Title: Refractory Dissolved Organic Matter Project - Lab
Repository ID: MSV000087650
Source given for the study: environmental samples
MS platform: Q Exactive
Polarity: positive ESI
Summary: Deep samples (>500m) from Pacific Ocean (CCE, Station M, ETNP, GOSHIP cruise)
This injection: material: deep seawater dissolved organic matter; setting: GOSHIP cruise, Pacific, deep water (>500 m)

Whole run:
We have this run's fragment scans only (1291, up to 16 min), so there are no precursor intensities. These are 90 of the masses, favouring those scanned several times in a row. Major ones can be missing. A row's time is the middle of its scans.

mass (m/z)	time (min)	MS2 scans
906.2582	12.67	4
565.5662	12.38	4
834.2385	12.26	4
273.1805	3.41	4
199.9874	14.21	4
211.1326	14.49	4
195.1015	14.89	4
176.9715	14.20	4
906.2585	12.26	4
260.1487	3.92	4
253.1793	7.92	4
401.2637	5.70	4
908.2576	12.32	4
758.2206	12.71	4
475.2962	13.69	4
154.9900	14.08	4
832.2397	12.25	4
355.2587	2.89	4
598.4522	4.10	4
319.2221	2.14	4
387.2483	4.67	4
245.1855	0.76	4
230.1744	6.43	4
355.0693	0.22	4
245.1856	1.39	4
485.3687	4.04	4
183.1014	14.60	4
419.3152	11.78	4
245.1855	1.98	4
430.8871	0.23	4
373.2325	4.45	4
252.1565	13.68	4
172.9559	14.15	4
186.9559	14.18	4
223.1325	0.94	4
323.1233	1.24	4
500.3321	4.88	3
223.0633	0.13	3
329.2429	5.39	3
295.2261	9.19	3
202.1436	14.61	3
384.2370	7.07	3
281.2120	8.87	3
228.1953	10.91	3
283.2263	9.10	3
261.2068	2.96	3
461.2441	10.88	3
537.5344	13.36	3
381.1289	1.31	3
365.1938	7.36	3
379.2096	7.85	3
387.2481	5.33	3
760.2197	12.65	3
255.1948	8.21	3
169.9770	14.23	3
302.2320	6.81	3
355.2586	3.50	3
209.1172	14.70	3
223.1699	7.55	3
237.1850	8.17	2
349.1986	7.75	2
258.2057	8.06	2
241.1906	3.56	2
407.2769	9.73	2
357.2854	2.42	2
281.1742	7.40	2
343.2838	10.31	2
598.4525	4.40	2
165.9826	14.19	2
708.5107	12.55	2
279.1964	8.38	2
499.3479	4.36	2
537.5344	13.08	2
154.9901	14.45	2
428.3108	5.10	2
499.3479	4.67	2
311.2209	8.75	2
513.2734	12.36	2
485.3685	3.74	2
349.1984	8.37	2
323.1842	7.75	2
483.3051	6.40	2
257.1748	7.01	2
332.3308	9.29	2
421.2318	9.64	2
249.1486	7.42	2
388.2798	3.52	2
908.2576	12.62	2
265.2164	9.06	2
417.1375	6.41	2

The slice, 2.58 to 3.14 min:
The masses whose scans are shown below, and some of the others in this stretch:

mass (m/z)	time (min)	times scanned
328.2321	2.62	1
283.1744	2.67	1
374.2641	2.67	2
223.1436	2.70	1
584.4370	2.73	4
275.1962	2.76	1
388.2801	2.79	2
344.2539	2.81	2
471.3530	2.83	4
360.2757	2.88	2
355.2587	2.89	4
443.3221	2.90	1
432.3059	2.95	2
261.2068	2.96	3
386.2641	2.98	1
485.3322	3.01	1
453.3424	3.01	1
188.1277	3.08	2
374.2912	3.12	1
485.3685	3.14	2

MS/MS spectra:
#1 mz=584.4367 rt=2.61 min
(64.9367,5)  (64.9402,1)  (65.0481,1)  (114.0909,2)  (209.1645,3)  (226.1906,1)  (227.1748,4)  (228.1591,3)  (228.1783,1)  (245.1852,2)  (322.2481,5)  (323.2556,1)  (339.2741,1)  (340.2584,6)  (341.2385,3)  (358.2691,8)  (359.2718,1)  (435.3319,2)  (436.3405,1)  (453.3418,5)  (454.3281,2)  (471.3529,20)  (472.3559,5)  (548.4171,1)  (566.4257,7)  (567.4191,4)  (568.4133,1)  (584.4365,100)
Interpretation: Likely NCCCCCC(=O)NCCCCCC(=O)NCCCCCC(=O)NCCCCCC(=O)NCCCCCC(=O)O (C30H57N5O6, [M+H]+).
Possible structures for C30H57N5O6 [M+H]+ (probability): NCCCCCC(=O)NCCCCCC(=O)NCCCCCC(=O)NCCCCCC(=O)NCCCCCC(=O)O: 0.74 | not listed: 0.26
Peak formulas, by exact mass: 584.4365 precursor | 566.4257 C30H56N5O5+ (H2O lost) | 471.3529 C24H47N4O5+ (C6H11NO lost) | 453.3418 C24H45N4O4+ (C6H13NO2 lost) | 435.3319 C24H43N4O3+ (C6H15NO3 lost) | 358.2691 C18H36N3O4+ | 341.2385 C13H33N4O6+ | 340.2584 C18H34N3O3+ | 322.2481 C18H32N3O2+ | 245.1852 C12H25N2O3+ | 228.1591 C12H22NO3+ | 227.1748 C12H23N2O2+ | 209.1645 C12H21N2O+ | 114.0909 C6H12NO+

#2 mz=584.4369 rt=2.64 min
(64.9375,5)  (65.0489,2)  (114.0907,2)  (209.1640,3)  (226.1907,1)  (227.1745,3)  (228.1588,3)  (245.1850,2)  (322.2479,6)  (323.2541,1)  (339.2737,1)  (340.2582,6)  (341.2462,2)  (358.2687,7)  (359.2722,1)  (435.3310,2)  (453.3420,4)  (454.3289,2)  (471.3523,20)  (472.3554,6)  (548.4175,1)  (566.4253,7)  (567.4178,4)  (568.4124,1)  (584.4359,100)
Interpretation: Likely NCCCCCC(=O)NCCCCCC(=O)NCCCCCC(=O)NCCCCCC(=O)NCCCCCC(=O)O (C30H57N5O6, [M+H]+).
Possible structures for C30H57N5O6 [M+H]+ (probability): NCCCCCC(=O)NCCCCCC(=O)NCCCCCC(=O)NCCCCCC(=O)NCCCCCC(=O)O: 0.76 | not listed: 0.24
Peak formulas, by exact mass: 584.4359 precursor | 566.4253 C30H56N5O5+ (H2O lost) | 471.3523 C24H47N4O5+ (C6H11NO lost) | 453.3420 C24H45N4O4+ (C6H13NO2 lost) | 435.3310 C24H43N4O3+ (C6H15NO3 lost) | 358.2687 C18H36N3O4+ | 340.2582 C18H34N3O3+ | 322.2479 C18H32N3O2+ | 245.1850 C12H25N2O3+ | 228.1588 C12H22NO3+ | 227.1745 C12H23N2O2+ | 209.1640 C12H21N2O+ | 114.0907 C6H12NO+

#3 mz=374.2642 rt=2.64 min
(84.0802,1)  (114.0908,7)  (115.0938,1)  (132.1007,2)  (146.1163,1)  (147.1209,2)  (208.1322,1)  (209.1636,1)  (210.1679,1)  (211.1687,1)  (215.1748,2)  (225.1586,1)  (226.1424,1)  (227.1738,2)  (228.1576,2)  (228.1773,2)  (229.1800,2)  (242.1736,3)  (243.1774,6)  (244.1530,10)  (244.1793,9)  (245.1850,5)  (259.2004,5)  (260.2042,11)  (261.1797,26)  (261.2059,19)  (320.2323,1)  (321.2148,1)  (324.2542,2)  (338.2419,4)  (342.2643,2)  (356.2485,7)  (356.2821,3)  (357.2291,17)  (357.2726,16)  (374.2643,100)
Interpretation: Best ion formula, uncertain: C18H36N3O5+.
Peak formulas, by exact mass: 374.2643 precursor | 338.2419 C18H32N3O3+ (2 H2O lost) | 261.2059 C14H29O4+ (C4H7N3O lost) | 261.1797 C12H25N2O4+ (C6H11NO lost) | 259.2004 C13H27N2O3+ (C5H9NO2 lost) | 245.1850 C12H25N2O3+ (C6H11NO2 lost) | 244.1793 C15H22N3+ | 244.1530 C12H22NO4+ (C6H14N2O lost) | 242.1736 C13H24NO3+ (C5H12N2O2 lost) | 228.1576 C12H22NO3+ (C6H14N2O2 lost) | 227.1738 C12H23N2O2+ (C6H13NO3 lost) | 226.1424 C12H20NO3+ (C6H16N2O2 lost) | 225.1586 C12H21N2O2+ (C6H15NO3 lost) | 215.1748 C11H23N2O2+ (C7H13NO3 lost) | 146.1163 C7H16NO2+ | 132.1007 C6H14NO2+ | 114.0908 C6H12NO+ | 84.0802 C5H10N+

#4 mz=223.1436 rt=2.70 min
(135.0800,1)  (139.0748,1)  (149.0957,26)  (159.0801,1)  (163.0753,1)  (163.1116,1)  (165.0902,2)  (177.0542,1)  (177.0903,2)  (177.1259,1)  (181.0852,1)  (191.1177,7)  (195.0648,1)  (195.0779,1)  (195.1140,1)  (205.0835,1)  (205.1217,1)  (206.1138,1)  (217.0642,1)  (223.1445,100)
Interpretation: The ion is C12H19N2O2+.
Peak formulas, by exact mass: 223.1445 precursor | 191.1177 C11H15N2O+ (CH4O lost) | 177.0903 C11H13O2+ (CH6N2 lost) | 165.0902 C10H13O2+ (C2H6N2 lost) | 163.1116 C11H15O+ (CH4N2O lost) | 163.0753 C10H11O2+ (C2H8N2 lost) | 149.0957 C10H13O+ (C2H6N2O lost)

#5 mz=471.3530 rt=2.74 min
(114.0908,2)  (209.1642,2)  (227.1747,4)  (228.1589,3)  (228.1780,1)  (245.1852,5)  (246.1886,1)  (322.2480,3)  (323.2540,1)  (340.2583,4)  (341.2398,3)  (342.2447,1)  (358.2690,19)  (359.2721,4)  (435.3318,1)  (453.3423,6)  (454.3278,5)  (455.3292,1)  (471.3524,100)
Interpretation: Tentatively NCCCCCC(=O)NCCCCCC(=O)NCCCCCC(=O)NCCCCCC(=O)O (C24H46N4O5, [M+H]+).
Possible structures for C24H46N4O5 [M+H]+ (probability): NCCCCCC(=O)NCCCCCC(=O)NCCCCCC(=O)NCCCCCC(=O)O: 0.67 | not listed: 0.33
Peak formulas, by exact mass: 471.3524 precursor | 453.3423 C24H45N4O4+ (H2O lost) | 435.3318 C24H43N4O3+ (2 H2O lost) | 358.2690 C18H36N3O4+ (C6H11NO lost) | 340.2583 C18H34N3O3+ (C6H13NO2 lost) | 322.2480 C18H32N3O2+ (C6H15NO3 lost) | 245.1852 C12H25N2O3+ | 228.1589 C12H22NO3+ | 227.1747 C12H23N2O2+ | 209.1642 C12H21N2O+ | 114.0908 C6H12NO+

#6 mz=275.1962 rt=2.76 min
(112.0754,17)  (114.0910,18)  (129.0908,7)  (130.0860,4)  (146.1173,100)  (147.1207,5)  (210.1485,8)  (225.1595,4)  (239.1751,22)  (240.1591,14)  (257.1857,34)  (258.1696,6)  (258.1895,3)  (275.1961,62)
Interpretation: The ion is C13H27N2O4+.
Peak formulas, by exact mass: 275.1961 precursor | 258.1696 C13H24NO4+ (NH3 lost) | 257.1857 C13H25N2O3+ (H2O lost) | 240.1591 C13H22NO3+ (H2O + NH3 lost) | 239.1751 C13H23N2O2+ (2 H2O lost) | 225.1595 C12H21N2O2+ | 210.1485 C12H20NO2+ | 146.1173 C7H16NO2+ (C6H11NO2 lost) | 130.0860 C6H12NO2+ (C7H15NO2 lost) | 129.0908 C7H13O2+ (C6H14N2O2 lost) | 114.0910 C6H12NO+ (C7H15NO3 lost) | 112.0754 C6H10NO+ (C7H17NO3 lost)

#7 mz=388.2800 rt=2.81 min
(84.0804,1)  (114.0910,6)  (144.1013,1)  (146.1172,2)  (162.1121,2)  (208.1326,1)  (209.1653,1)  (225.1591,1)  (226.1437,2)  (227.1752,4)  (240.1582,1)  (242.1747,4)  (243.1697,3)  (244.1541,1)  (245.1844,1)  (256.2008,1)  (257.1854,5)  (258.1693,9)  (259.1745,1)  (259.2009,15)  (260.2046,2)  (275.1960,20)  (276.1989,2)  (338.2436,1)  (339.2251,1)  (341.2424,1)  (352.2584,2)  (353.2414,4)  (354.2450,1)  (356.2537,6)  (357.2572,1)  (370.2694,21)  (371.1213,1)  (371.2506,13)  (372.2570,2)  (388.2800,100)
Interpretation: C19H38N3O5+; most likely C19H37N3O5 as [M+H]+. No structure assigned.
Peak formulas, by exact mass: 388.2800 precursor | 370.2694 C19H36N3O4+ (H2O lost) | 356.2537 C18H34N3O4+ (CH4O lost) | 353.2414 C19H33N2O4+ (H2O + NH3 lost) | 352.2584 C19H34N3O3+ (2 H2O lost) | 341.2424 C18H33N2O4+ (CH5NO lost) | 339.2251 C18H31N2O4+ | 338.2436 C18H32N3O3+ | 275.1960 C13H27N2O4+ (C6H11NO lost) | 259.2009 C13H27N2O3+ (C6H11NO2 lost) | 258.1693 C13H24NO4+ (C6H14N2O lost) | 257.1854 C13H25N2O3+ (C6H13NO2 lost) | 256.2008 C13H26N3O2+ (C6H12O3 lost) | 244.1541 C12H22NO4+ (C7H16N2O lost) | 243.1697 C12H23N2O3+ (C7H15NO2 lost) | 242.1747 C13H24NO3+ (C6H14N2O2 lost) | 240.1582 C13H22NO3+ (C6H16N2O2 lost) | 227.1752 C12H23N2O2+ (C7H15NO3 lost) | 226.1437 C12H20NO3+ (C7H18N2O2 lost) | 225.1591 C12H21N2O2+ (C7H17NO3 lost) | 208.1326 C12H18NO2+ | 162.1121 C7H16NO3+ | 146.1172 C7H16NO2+ | 144.1013 C7H14NO2+ | 114.0910 C6H12NO+ | 84.0804 C5H10N+

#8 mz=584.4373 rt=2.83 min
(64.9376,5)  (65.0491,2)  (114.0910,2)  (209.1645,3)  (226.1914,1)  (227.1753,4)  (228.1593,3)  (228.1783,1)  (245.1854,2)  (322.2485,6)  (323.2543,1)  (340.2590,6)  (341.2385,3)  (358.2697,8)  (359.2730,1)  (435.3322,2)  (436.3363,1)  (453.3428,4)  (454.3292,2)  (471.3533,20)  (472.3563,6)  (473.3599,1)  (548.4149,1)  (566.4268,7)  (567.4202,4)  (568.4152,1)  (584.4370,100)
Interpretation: Likely NCCCCCC(=O)NCCCCCC(=O)NCCCCCC(=O)NCCCCCC(=O)NCCCCCC(=O)O (C30H57N5O6, [M+H]+).
Possible structures for C30H57N5O6 [M+H]+ (probability): NCCCCCC(=O)NCCCCCC(=O)NCCCCCC(=O)NCCCCCC(=O)NCCCCCC(=O)O: 0.74 | not listed: 0.26
Peak formulas, by exact mass: 584.4370 precursor | 566.4268 C30H56N5O5+ (H2O lost) | 471.3533 C24H47N4O5+ (C6H11NO lost) | 453.3428 C24H45N4O4+ (C6H13NO2 lost) | 435.3322 C24H43N4O3+ (C6H15NO3 lost) | 358.2697 C18H36N3O4+ | 341.2385 C13H33N4O6+ | 340.2590 C18H34N3O3+ | 322.2485 C18H32N3O2+ | 245.1854 C12H25N2O3+ | 228.1593 C12H22NO3+ | 227.1753 C12H23N2O2+ | 209.1645 C12H21N2O+ | 114.0910 C6H12NO+

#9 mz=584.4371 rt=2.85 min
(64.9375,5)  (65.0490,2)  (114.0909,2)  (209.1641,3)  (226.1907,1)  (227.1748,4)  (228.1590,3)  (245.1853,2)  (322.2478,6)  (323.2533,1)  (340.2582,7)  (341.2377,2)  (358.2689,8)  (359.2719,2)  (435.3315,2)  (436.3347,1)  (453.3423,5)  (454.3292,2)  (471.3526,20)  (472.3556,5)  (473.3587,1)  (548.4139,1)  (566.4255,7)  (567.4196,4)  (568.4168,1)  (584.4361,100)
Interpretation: Likely NCCCCCC(=O)NCCCCCC(=O)NCCCCCC(=O)NCCCCCC(=O)NCCCCCC(=O)O (C30H57N5O6, [M+H]+).
Possible structures for C30H57N5O6 [M+H]+ (probability): NCCCCCC(=O)NCCCCCC(=O)NCCCCCC(=O)NCCCCCC(=O)NCCCCCC(=O)O: 0.74 | not listed: 0.26
Peak formulas, by exact mass: 584.4361 precursor | 566.4255 C30H56N5O5+ (H2O lost) | 471.3526 C24H47N4O5+ (C6H11NO lost) | 453.3423 C24H45N4O4+ (C6H13NO2 lost) | 435.3315 C24H43N4O3+ (C6H15NO3 lost) | 358.2689 C18H36N3O4+ | 341.2377 C13H33N4O6+ | 340.2582 C18H34N3O3+ | 322.2478 C18H32N3O2+ | 245.1853 C12H25N2O3+ | 228.1590 C12H22NO3+ | 227.1748 C12H23N2O2+ | 209.1641 C12H21N2O+ | 114.0909 C6H12NO+

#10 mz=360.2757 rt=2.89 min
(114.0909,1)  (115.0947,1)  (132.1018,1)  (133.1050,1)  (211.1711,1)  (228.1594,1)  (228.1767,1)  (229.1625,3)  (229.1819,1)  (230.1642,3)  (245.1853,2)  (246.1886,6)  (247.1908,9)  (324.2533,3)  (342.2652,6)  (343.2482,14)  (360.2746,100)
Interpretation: Best ion formula, uncertain: C18H36N3O4+. What was isolated is the M+2 isotope of that ion.

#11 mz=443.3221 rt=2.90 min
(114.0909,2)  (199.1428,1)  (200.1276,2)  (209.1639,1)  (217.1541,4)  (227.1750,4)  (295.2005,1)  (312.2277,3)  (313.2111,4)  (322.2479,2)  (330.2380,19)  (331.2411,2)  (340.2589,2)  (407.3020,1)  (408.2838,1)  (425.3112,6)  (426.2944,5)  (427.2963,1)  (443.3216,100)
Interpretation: C22H43N4O5+; most likely C22H42N4O5 as [M+H]+. No structure assigned.
Possible structures for C22H42N4O5 [M+H]+ (probability): NCCCCCC(=O)NCCCCCC(=O)NCCCCCC(=O)NCCCC(=O)O (in silico): 0.24 | not listed: 0.76
Peak formulas, by exact mass: 443.3216 precursor | 426.2944 C22H40N3O5+ (NH3 lost) | 425.3112 C22H41N4O4+ (H2O lost) | 340.2589 C18H34N3O3+ (C4H9NO2 lost) | 330.2380 C16H32N3O4+ (C6H11NO lost) | 322.2479 C18H32N3O2+ (C4H11NO3 lost) | 313.2111 C16H29N2O4+ (C6H14N2O lost) | 312.2277 C16H30N3O3+ (C6H13NO2 lost) | 227.1750 C12H23N2O2+ | 217.1541 C10H21N2O3+ | 209.1639 C12H21N2O+ | 200.1276 C10H18NO3+ | 114.0909 C6H12NO+

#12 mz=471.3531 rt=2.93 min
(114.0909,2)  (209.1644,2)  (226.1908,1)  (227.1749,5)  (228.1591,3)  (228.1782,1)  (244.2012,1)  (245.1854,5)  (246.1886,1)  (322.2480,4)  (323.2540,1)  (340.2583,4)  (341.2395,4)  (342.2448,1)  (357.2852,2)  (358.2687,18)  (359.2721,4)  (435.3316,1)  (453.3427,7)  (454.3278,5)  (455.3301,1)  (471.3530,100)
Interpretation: Tentatively NCCCCCC(=O)NCCCCCC(=O)NCCCCCC(=O)NCCCCCC(=O)O (C24H46N4O5, [M+H]+).
Possible structures for C24H46N4O5 [M+H]+ (probability): NCCCCCC(=O)NCCCCCC(=O)NCCCCCC(=O)NCCCCCC(=O)O: 0.67 | not listed: 0.33
Peak formulas, by exact mass: 471.3530 precursor | 453.3427 C24H45N4O4+ (H2O lost) | 435.3316 C24H43N4O3+ (2 H2O lost) | 358.2687 C18H36N3O4+ (C6H11NO lost) | 357.2852 C18H37N4O3+ (C6H10O2 lost) | 340.2583 C18H34N3O3+ (C6H13NO2 lost) | 322.2480 C18H32N3O2+ (C6H15NO3 lost) | 245.1854 C12H25N2O3+ | 244.2012 C12H26N3O2+ | 228.1591 C12H22NO3+ | 227.1749 C12H23N2O2+ | 209.1644 C12H21N2O+ | 114.0909 C6H12NO+

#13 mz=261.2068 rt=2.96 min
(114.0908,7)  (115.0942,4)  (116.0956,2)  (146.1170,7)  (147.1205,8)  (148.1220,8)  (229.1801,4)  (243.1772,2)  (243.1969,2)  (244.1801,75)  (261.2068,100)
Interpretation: Neutral losses: NH3 to 244.1801. Tentative formulas, best first: C15H25N4+ 0.55. The first would be C15H24N4 as [M+H]+.

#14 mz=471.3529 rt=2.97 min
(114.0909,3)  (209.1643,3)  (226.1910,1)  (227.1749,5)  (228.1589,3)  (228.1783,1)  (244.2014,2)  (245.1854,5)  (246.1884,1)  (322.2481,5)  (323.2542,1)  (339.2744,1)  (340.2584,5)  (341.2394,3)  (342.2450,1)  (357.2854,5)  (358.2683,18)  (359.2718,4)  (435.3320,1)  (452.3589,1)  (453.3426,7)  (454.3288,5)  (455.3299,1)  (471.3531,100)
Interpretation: Tentatively NCCCCCC(=O)NCCCCCC(=O)NCCCCCC(=O)NCCCCCC(=O)O (C24H46N4O5, [M+H]+).
Possible structures for C24H46N4O5 [M+H]+ (probability): NCCCCCC(=O)NCCCCCC(=O)NCCCCCC(=O)NCCCCCC(=O)O: 0.66 | not listed: 0.34
Peak formulas, by exact mass: 471.3531 precursor | 453.3426 C24H45N4O4+ (H2O lost) | 435.3320 C24H43N4O3+ (2 H2O lost) | 358.2683 C18H36N3O4+ (C6H11NO lost) | 357.2854 C18H37N4O3+ (C6H10O2 lost) | 340.2584 C18H34N3O3+ (C6H13NO2 lost) | 322.2481 C18H32N3O2+ (C6H15NO3 lost) | 245.1854 C12H25N2O3+ | 244.2014 C12H26N3O2+ | 228.1589 C12H22NO3+ | 227.1749 C12H23N2O2+ | 226.1910 C12H24N3O+ | 209.1643 C12H21N2O+ | 114.0909 C6H12NO+

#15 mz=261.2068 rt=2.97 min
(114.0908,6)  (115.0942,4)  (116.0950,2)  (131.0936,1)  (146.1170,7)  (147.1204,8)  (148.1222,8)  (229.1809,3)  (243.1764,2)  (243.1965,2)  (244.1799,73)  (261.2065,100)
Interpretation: Neutral losses: NH3 to 244.1799. Tentative formulas, best first: C15H25N4+ 0.50. The first would be C15H24N4 as [M+H]+.

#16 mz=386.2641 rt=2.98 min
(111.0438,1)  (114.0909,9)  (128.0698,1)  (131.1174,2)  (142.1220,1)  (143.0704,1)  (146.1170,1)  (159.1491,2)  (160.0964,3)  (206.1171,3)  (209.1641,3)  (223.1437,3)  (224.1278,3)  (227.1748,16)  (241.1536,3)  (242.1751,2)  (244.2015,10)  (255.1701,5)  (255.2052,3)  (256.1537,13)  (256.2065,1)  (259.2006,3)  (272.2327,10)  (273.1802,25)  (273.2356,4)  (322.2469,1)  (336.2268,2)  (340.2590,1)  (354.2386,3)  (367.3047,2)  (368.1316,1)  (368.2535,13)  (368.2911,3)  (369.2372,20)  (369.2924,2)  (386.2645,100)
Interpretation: C19H36N3O5+; most likely C19H35N3O5 as [M+H]+. No structure assigned. Class: Carboxylic acids and derivatives.
Peak formulas, by exact mass: 386.2645 precursor | 369.2372 C19H33N2O5+ (NH3 lost) | 368.2535 C19H34N3O4+ (H2O lost) | 354.2386 C18H32N3O4+ (CH4O lost) | 340.2590 C18H34N3O3+ (CH2O2 lost) | 336.2268 C18H30N3O3+ | 322.2469 C18H32N3O2+ (CH2O2 + H2O lost) | 273.1802 C13H25N2O4+ (C6H11NO lost) | 272.2327 C14H30N3O2+ (C5H6O3 lost) | 259.2006 C13H27N2O3+ (C6H9NO2 lost) | 256.1537 C13H22NO4+ (C6H14N2O lost) | 255.2052 C14H27N2O2+ (C5H9NO3 lost) | 255.1701 C13H23N2O3+ (C6H13NO2 lost) | 244.2015 C12H26N3O2+ (C7H10O3 lost) | 242.1751 C13H24NO3+ (C6H12N2O2 lost) | 241.1536 C12H21N2O3+ (C7H15NO2 lost) | 227.1748 C12H23N2O2+ (C7H13NO3 lost) | 224.1278 C12H18NO3+ (C7H18N2O2 lost) | 223.1437 C12H19N2O2+ (C7H17NO3 lost) | 209.1641 C12H21N2O+ (C7H15NO4 lost) | 206.1171 C12H16NO2+ | 160.0964 C7H14NO3+ | 159.1491 C8H19N2O+ | 146.1170 C7H16NO2+ | 143.0704 C7H11O3+ | 142.1220 C8H16NO+ | 131.1174 C6H15N2O+ | 128.0698 C6H10NO2+ | 114.0909 C6H12NO+ | 111.0438 C6H7O2+

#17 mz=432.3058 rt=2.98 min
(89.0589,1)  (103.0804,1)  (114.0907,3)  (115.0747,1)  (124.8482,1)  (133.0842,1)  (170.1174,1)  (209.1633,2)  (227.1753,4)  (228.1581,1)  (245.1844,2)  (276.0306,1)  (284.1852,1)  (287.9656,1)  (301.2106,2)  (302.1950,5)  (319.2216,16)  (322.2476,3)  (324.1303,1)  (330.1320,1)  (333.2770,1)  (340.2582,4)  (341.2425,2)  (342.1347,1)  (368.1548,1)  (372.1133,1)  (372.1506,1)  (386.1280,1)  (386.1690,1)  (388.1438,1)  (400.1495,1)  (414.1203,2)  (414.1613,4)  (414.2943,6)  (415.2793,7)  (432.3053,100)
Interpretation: Best ion formula, uncertain: C21H42N3O6+.
Peak formulas, by exact mass: 432.3053 precursor | 415.2793 C21H39N2O6+ (NH3 lost) | 414.2943 C21H40N3O5+ (H2O lost) | 341.2425 C18H33N2O4+ (C3H9NO2 lost) | 340.2582 C18H34N3O3+ (C3H8O3 lost) | 322.2476 C18H32N3O2+ | 319.2216 C15H31N2O5+ (C6H11NO lost) | 302.1950 C15H28NO5+ (C6H14N2O lost) | 301.2106 C15H29N2O4+ (C6H13NO2 lost) | 245.1844 C12H25N2O3+ (C9H17NO3 lost) | 228.1581 C12H22NO3+ | 227.1753 C12H23N2O2+ | 209.1633 C12H21N2O+ | 114.0907 C6H12NO+

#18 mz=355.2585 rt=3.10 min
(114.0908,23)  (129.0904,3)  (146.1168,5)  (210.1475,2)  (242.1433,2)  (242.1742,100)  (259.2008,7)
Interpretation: The ion is C19H35N2O4+.
Peak formulas, by exact mass: 259.2008 C13H27N2O3+ (C6H8O lost) | 242.1742 C13H24NO3+ (C6H11NO lost) | 146.1168 C7H16NO2+ | 114.0908 C6H12NO+

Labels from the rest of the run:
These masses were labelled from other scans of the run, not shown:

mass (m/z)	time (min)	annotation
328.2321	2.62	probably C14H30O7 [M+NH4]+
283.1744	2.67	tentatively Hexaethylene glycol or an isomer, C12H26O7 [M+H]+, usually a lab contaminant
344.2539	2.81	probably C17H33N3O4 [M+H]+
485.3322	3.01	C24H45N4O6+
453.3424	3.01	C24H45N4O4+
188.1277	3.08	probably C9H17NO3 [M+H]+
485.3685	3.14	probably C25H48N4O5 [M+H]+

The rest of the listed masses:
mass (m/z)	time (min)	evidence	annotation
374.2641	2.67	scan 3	tentatively C18H36N3O5+
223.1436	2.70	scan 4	C12H19N2O2+
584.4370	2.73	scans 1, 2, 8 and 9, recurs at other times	likely NCCCCCC(=O)NCCCCCC(=O)NCCCCCC(=O)NCCCCCC(=O)NCCCCCC(=O)O, C30H57N5O6 [M+H]+, usually a lab contaminant (perhaps background, or a peak's tail)
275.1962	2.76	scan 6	C13H27N2O4+
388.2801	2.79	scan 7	probably C19H37N3O5 [M+H]+
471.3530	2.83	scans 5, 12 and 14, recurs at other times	tentatively NCCCCCC(=O)NCCCCCC(=O)NCCCCCC(=O)NCCCCCC(=O)O, C24H46N4O5 [M+H]+, usually a lab contaminant (perhaps background, or a peak's tail)
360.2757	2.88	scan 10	perhaps an isotope peak of C18H36N3O4+
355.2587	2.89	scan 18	C19H35N2O4+
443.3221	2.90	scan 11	probably C22H42N4O5 [M+H]+
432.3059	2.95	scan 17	tentatively C21H42N3O6+
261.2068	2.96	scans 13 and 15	unknown
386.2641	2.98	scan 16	probably C19H35N3O5 [M+H]+
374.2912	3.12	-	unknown